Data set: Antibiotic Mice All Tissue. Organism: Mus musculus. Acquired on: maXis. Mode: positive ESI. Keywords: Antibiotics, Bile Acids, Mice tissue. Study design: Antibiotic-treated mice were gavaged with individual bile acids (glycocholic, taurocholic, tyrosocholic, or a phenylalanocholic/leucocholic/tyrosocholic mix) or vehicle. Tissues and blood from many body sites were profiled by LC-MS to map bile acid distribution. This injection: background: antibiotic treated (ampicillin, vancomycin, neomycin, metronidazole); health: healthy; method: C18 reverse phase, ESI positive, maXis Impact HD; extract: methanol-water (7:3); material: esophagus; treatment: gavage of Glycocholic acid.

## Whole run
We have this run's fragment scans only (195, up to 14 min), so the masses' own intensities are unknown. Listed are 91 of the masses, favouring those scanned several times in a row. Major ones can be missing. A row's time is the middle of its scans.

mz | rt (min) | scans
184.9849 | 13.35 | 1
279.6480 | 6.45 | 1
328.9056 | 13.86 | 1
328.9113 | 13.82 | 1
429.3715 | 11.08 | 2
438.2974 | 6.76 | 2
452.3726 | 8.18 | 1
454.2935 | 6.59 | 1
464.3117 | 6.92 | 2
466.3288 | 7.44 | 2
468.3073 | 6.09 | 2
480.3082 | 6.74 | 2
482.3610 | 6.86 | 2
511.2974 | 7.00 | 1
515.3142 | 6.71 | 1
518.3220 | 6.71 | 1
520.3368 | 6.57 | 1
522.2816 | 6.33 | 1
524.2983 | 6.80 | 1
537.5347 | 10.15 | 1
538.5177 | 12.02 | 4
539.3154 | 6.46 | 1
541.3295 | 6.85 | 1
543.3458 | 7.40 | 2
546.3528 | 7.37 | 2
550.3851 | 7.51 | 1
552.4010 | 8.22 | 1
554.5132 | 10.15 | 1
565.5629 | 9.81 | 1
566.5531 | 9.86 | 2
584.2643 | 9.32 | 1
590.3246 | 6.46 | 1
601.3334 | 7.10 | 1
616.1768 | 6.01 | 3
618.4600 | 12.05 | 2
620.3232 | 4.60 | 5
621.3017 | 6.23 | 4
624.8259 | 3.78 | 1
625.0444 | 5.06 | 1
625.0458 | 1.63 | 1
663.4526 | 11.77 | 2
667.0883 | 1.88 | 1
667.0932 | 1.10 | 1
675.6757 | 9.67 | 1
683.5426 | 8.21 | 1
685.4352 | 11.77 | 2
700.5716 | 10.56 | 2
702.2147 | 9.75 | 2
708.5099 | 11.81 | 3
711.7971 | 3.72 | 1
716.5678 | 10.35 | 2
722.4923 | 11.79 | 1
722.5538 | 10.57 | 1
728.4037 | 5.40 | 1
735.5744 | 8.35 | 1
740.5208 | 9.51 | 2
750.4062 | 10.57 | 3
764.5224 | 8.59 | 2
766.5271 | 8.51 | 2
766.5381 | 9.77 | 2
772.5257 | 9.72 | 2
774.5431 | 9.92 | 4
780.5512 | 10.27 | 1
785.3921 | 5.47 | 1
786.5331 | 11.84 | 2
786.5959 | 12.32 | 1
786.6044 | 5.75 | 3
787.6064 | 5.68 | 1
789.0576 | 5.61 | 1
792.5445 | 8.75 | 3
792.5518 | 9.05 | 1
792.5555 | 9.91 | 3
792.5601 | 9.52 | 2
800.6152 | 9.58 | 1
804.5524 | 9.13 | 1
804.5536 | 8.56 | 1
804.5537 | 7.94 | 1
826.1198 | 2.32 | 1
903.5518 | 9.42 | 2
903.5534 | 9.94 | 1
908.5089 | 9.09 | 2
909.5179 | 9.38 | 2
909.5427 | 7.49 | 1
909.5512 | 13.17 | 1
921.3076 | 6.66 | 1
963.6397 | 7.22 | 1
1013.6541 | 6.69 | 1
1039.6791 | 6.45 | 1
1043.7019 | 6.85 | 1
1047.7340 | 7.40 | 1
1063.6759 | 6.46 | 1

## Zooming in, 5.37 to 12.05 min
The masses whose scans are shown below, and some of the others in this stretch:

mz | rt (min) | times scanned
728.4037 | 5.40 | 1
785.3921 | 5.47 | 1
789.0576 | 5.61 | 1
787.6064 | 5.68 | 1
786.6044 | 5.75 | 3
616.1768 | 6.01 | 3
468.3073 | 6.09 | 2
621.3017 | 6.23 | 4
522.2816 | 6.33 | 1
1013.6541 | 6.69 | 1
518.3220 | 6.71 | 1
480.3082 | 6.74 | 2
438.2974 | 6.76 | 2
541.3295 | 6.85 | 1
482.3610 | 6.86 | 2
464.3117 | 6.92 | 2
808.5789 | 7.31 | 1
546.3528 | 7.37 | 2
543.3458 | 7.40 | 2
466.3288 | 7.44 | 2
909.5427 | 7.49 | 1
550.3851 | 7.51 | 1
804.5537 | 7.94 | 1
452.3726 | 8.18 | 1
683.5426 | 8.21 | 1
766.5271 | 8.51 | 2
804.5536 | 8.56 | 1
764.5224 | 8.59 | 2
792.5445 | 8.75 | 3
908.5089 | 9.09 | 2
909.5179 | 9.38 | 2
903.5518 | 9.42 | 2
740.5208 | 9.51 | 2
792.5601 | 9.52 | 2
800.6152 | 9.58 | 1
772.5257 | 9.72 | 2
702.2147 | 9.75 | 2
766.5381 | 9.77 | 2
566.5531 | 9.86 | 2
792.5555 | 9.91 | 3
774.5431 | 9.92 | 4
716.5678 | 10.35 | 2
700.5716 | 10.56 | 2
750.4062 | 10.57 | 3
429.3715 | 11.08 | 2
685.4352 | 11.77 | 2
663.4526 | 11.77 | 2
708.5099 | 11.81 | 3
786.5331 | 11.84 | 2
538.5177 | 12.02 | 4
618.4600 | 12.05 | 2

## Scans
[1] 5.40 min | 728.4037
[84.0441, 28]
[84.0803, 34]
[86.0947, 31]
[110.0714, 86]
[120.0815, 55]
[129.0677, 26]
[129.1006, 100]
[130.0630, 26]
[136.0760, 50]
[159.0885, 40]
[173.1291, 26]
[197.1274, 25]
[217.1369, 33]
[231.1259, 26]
Fragments with one fitting formula: 136.0760 C8H10NO+, 84.0803 C5H10N+, 84.0441 C4H6NO+. Often a marker: 136.0760 (tyrosine immonium), 84.0803 (lysine or pipecolate immonium), 84.0441 (glutamate or glutamine fragment); isomers are possible. Formula: undetermined. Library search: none.

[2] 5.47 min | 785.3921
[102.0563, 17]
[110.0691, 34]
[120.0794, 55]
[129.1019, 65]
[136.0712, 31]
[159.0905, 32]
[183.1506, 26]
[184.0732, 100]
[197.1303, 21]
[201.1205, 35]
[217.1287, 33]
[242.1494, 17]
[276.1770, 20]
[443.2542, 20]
Fragments with one fitting formula: 159.0905 C10H11N2+, 129.1019 C6H13N2O+. Often a marker: 159.0905 (tryptophan immonium); isomers are possible. Formula: undetermined. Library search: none.

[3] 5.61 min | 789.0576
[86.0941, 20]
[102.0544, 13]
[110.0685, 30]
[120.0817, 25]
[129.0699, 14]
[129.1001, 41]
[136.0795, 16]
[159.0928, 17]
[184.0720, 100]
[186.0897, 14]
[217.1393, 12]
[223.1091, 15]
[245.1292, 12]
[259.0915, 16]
Fragments with one fitting formula: 129.0699 C10H9+, 102.0544 C4H8NO2+. Formula: undetermined. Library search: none.

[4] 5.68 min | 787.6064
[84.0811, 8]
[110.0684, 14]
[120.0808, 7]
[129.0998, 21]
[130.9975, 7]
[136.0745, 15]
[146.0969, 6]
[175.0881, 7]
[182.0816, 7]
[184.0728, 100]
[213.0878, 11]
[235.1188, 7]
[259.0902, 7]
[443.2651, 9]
Tentative composition C44H85NO8P+. The selected precursor is its M+1 isotope peak.

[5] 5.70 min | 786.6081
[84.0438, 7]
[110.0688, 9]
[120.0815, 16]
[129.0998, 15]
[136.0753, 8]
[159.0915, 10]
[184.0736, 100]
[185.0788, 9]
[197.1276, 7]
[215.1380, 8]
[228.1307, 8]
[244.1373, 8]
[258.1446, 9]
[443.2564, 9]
Fragments with one fitting formula: 84.0438 C4H6NO+. Formula: undetermined. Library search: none.

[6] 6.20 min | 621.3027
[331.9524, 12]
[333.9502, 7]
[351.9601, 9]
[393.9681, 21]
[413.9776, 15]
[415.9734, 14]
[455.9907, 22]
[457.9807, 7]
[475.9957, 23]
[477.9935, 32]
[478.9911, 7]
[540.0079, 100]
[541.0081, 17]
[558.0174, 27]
Composition C29H50O12P+; not identified further. This scan alone may not settle the call. Some main peaks are unassigned, so the spectrum may be mixed.

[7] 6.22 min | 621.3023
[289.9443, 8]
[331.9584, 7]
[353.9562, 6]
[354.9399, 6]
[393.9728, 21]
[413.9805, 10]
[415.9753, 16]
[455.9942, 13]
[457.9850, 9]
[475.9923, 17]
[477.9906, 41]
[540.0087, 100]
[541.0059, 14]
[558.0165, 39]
Composition C29H50O12P+; not identified further. This scan alone may not settle the call. Some main peaks are unassigned, so the spectrum may be mixed.

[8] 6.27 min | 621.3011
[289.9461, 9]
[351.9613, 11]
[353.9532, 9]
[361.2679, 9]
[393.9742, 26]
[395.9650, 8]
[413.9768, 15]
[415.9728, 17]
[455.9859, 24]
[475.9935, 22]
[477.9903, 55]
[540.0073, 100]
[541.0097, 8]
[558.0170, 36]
Composition C29H50O12P+; not identified further. This scan alone may not settle the call. Some main peaks are unassigned, so the spectrum may be mixed.

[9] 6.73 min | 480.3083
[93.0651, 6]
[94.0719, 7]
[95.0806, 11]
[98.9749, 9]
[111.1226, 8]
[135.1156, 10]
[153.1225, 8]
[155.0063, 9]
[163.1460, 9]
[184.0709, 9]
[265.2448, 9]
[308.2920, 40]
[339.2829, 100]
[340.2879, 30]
Composition C23H47NO7P+; not identified further. This scan alone may not settle the call.

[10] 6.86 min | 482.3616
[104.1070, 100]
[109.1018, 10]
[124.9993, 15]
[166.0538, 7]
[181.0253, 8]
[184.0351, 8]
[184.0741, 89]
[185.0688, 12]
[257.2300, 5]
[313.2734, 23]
Probably LPC O-16:0, C24H52NO6P, as [M+H]+.
Assigned peaks: 313.2734 = C19H37O3+; 184.0351 = C4H11NO5P+; 181.0253 = C5H10O5P+; 124.9993 = C2H6O4P+; 104.1070 = C5H14NO+

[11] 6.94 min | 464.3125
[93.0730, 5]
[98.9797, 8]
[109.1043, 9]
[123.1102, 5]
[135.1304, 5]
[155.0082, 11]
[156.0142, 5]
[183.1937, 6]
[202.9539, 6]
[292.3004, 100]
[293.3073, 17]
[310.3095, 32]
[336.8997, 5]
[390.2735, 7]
A weak lead: LPE O-18:2, C23H46NO6P, [M+H]+. This scan alone may not settle the call.
Assigned peaks: 390.2735 = C20H41NO4P+ (C3H6O2 lost); 310.3095 = C20H40NO+; 292.3004 = C20H38N+

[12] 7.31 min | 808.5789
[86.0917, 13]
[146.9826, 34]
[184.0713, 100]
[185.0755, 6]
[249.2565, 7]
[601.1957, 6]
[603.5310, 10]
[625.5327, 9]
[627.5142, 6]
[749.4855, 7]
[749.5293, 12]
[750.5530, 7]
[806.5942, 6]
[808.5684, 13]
Tentative composition C46H83NO8P+. This scan alone may not settle the call.
Assigned peaks: 749.5293 = C43H76NO7P+•; 603.5310 = C39H71O4+; 249.2565 = C18H33+; 146.9826 = C4H4O4P+

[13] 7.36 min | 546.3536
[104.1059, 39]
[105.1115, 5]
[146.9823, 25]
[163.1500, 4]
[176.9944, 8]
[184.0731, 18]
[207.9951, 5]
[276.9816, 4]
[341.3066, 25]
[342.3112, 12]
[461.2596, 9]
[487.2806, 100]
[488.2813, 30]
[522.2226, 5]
Composition C26H54NNaO7P+; not identified further. This scan alone may not settle the call.

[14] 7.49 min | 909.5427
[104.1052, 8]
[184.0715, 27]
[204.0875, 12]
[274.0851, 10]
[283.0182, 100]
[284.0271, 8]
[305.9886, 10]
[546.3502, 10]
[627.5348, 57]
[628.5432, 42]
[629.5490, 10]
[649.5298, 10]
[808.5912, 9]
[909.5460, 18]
Probably PI 38:4, C47H83O13P, as [M+Na]+.
Assigned peaks: 628.5432 = C41H72O4+•; 627.5348 = C41H71O4+

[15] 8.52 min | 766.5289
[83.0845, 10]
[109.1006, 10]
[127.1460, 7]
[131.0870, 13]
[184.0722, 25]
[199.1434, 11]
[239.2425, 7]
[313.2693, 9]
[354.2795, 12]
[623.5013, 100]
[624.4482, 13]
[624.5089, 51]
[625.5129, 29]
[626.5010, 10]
Tentative composition C43H75NO8P+. The selected precursor is its M+2 isotope peak.

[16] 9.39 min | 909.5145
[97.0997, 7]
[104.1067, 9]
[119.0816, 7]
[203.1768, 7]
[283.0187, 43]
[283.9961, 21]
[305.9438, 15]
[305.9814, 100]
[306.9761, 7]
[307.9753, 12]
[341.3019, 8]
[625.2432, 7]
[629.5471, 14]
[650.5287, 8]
Fragments with one fitting formula: 104.1067 C5H14NO+, 97.0997 C7H13+. Formula: undetermined. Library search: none.

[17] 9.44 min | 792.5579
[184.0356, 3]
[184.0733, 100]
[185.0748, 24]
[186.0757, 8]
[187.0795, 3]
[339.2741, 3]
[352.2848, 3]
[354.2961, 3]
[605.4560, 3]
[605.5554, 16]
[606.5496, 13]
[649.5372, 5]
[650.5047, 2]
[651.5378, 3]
Tentative composition C45H79NO8P+.

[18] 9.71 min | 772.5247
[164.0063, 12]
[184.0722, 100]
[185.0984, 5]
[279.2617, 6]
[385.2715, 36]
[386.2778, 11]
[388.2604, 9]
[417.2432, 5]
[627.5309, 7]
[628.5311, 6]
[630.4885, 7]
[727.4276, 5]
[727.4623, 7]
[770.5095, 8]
Tentative composition C45H75NO7P+. This scan alone may not settle the call.
Assigned peaks: 727.4623 = C43H68O7P+ (C2H7N lost); 627.5309 = C41H71O4+

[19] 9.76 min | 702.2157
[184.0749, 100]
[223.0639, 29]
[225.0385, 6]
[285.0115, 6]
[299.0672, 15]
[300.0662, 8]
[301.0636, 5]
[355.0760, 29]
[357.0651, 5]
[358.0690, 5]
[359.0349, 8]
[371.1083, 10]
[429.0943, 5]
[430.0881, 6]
Likely siloxane background ion.

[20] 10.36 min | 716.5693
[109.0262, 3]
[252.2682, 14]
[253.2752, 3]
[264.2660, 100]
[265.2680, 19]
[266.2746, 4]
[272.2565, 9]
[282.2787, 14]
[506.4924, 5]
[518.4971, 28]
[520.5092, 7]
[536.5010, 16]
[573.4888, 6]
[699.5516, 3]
Probably HexCer 34:1;O3, C40H77NO9, as [M+H]+.
Assigned peaks: 573.4888 = C37H65O4+; 536.5010 = C34H66NO3+; 520.5092 = C34H66NO2+; 506.4924 = C33H64NO2+; 282.2787 = C18H36NO+; 272.2565 = C16H34NO2+; 264.2660 = C18H34N+; 252.2682 = C17H34N+

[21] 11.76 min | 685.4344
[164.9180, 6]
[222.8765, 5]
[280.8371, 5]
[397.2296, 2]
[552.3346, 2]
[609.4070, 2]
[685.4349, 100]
Tentative composition C42H63NaO4P+. This ion alone may not settle the call.

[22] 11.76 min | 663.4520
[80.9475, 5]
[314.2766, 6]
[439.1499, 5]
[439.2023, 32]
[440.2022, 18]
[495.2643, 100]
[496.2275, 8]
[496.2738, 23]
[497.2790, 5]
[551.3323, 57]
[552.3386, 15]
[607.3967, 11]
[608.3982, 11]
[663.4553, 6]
[M+H]+ of Tris(2,4-di-tert-butylphenyl)phosphate (C42H63O4P); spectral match. CC(C)(C)c1ccc(OP(=O)(Oc2ccc(C(C)(C)C)cc2C(C)(C)C)Oc2ccc(C(C)(C)C)cc2C(C)(C)C)c(C(C)(C)C)c1.
Assigned peaks: 663.4553 = C42H64O4P+ (precursor); 608.3982 = C38H57O4P+•; 496.2738 = C30H41O4P+•; 495.2643 = C30H40O4P+; 439.2023 = C26H32O4P+

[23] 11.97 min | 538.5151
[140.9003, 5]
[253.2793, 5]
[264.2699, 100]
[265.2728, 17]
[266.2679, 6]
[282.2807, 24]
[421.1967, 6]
Tentative composition C34H68NO3+. This scan alone may not settle the call.

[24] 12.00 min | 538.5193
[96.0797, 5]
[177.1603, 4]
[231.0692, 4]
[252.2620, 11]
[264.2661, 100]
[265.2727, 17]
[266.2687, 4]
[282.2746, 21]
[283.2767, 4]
Probably Cer 34:1;O2, C34H67NO3, as [M+H]+. This scan alone may not settle the call.
Assigned peaks: 264.2661 = C18H34N+; 96.0797 = C6H10N+

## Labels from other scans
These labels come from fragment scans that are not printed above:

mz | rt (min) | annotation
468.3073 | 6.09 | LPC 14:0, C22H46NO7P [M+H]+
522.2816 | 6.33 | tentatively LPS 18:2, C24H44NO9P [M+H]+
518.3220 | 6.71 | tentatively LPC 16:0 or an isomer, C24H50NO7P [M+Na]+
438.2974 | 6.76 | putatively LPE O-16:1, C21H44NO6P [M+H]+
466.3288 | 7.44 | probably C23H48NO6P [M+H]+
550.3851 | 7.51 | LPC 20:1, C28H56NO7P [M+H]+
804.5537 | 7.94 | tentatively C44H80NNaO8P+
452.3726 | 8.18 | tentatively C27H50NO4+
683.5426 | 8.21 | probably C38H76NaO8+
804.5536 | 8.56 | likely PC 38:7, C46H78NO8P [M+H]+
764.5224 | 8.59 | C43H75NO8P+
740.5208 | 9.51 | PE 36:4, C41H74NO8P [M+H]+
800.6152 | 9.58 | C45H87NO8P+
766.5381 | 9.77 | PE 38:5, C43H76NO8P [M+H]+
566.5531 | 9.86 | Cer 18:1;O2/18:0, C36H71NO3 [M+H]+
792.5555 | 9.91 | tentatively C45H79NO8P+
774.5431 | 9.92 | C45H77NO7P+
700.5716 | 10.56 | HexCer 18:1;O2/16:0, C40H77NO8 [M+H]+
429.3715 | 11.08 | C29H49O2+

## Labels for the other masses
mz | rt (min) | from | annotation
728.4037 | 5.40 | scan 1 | unlabelled
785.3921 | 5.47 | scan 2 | unlabelled
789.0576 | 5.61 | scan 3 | unlabelled
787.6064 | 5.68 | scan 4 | perhaps an isotope peak of C44H85NO8P+
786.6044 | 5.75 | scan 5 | unlabelled
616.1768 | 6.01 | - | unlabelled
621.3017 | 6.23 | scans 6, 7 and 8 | probably C29H50O12P+ (the spectrum may be mixed)
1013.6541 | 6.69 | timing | probably [2M+Na]+ of the molecule that gives 518.3220 (tentatively LPC 16:0 or an isomer)
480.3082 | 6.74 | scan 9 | probably C23H47NO7P+
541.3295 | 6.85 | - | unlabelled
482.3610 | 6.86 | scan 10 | likely LPC O-16:0, C24H52NO6P [M+H]+
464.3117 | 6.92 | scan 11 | tentatively LPE O-18:2, C23H46NO6P [M+H]+
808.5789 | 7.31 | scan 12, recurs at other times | tentatively C46H83NO8P+ (perhaps background, or a peak's tail)
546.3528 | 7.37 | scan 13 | probably C26H54NNaO7P+
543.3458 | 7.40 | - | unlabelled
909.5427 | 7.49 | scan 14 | likely PI 38:4, C47H83O13P [M+Na]+
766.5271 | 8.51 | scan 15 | perhaps an isotope peak of C43H75NO8P+
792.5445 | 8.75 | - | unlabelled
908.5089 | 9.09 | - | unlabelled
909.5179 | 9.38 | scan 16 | unlabelled
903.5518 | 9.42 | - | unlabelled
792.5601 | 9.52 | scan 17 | tentatively C45H79NO8P+
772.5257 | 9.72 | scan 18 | tentatively C45H75NO7P+
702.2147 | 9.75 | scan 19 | probably a siloxane background ion
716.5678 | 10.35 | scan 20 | likely HexCer 34:1;O3, C40H77NO9 [M+H]+
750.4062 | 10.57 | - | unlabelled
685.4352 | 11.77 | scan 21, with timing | probably [M+Na]+ of the molecule that gives 663.4526 (putatively Tris(2,4-di-tert-butylphenyl)phosphate), usually a lab contaminant
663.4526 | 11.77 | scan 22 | putatively Tris(2,4-di-tert-butylphenyl)phosphate, C42H63O4P [M+H]+, usually a lab contaminant
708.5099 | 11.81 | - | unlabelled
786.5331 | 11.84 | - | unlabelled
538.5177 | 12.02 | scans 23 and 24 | likely Cer 34:1;O2, C34H67NO3 [M+H]+
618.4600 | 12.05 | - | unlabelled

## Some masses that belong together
- At 6.71 min, 2 masses probably come from one molecule, tentatively LPC 16:0 or an isomer (C24H50NO7P): 518.3220 [M+Na]+ and 1013.6541 [2M+Na]+.
- At 11.77 min, 2 masses probably come from one molecule, putatively Tris(2,4-di-tert-butylphenyl)phosphate (C42H63O4P), usually a lab contaminant: 663.4526 [M+H]+ and 685.4352 [M+Na]+.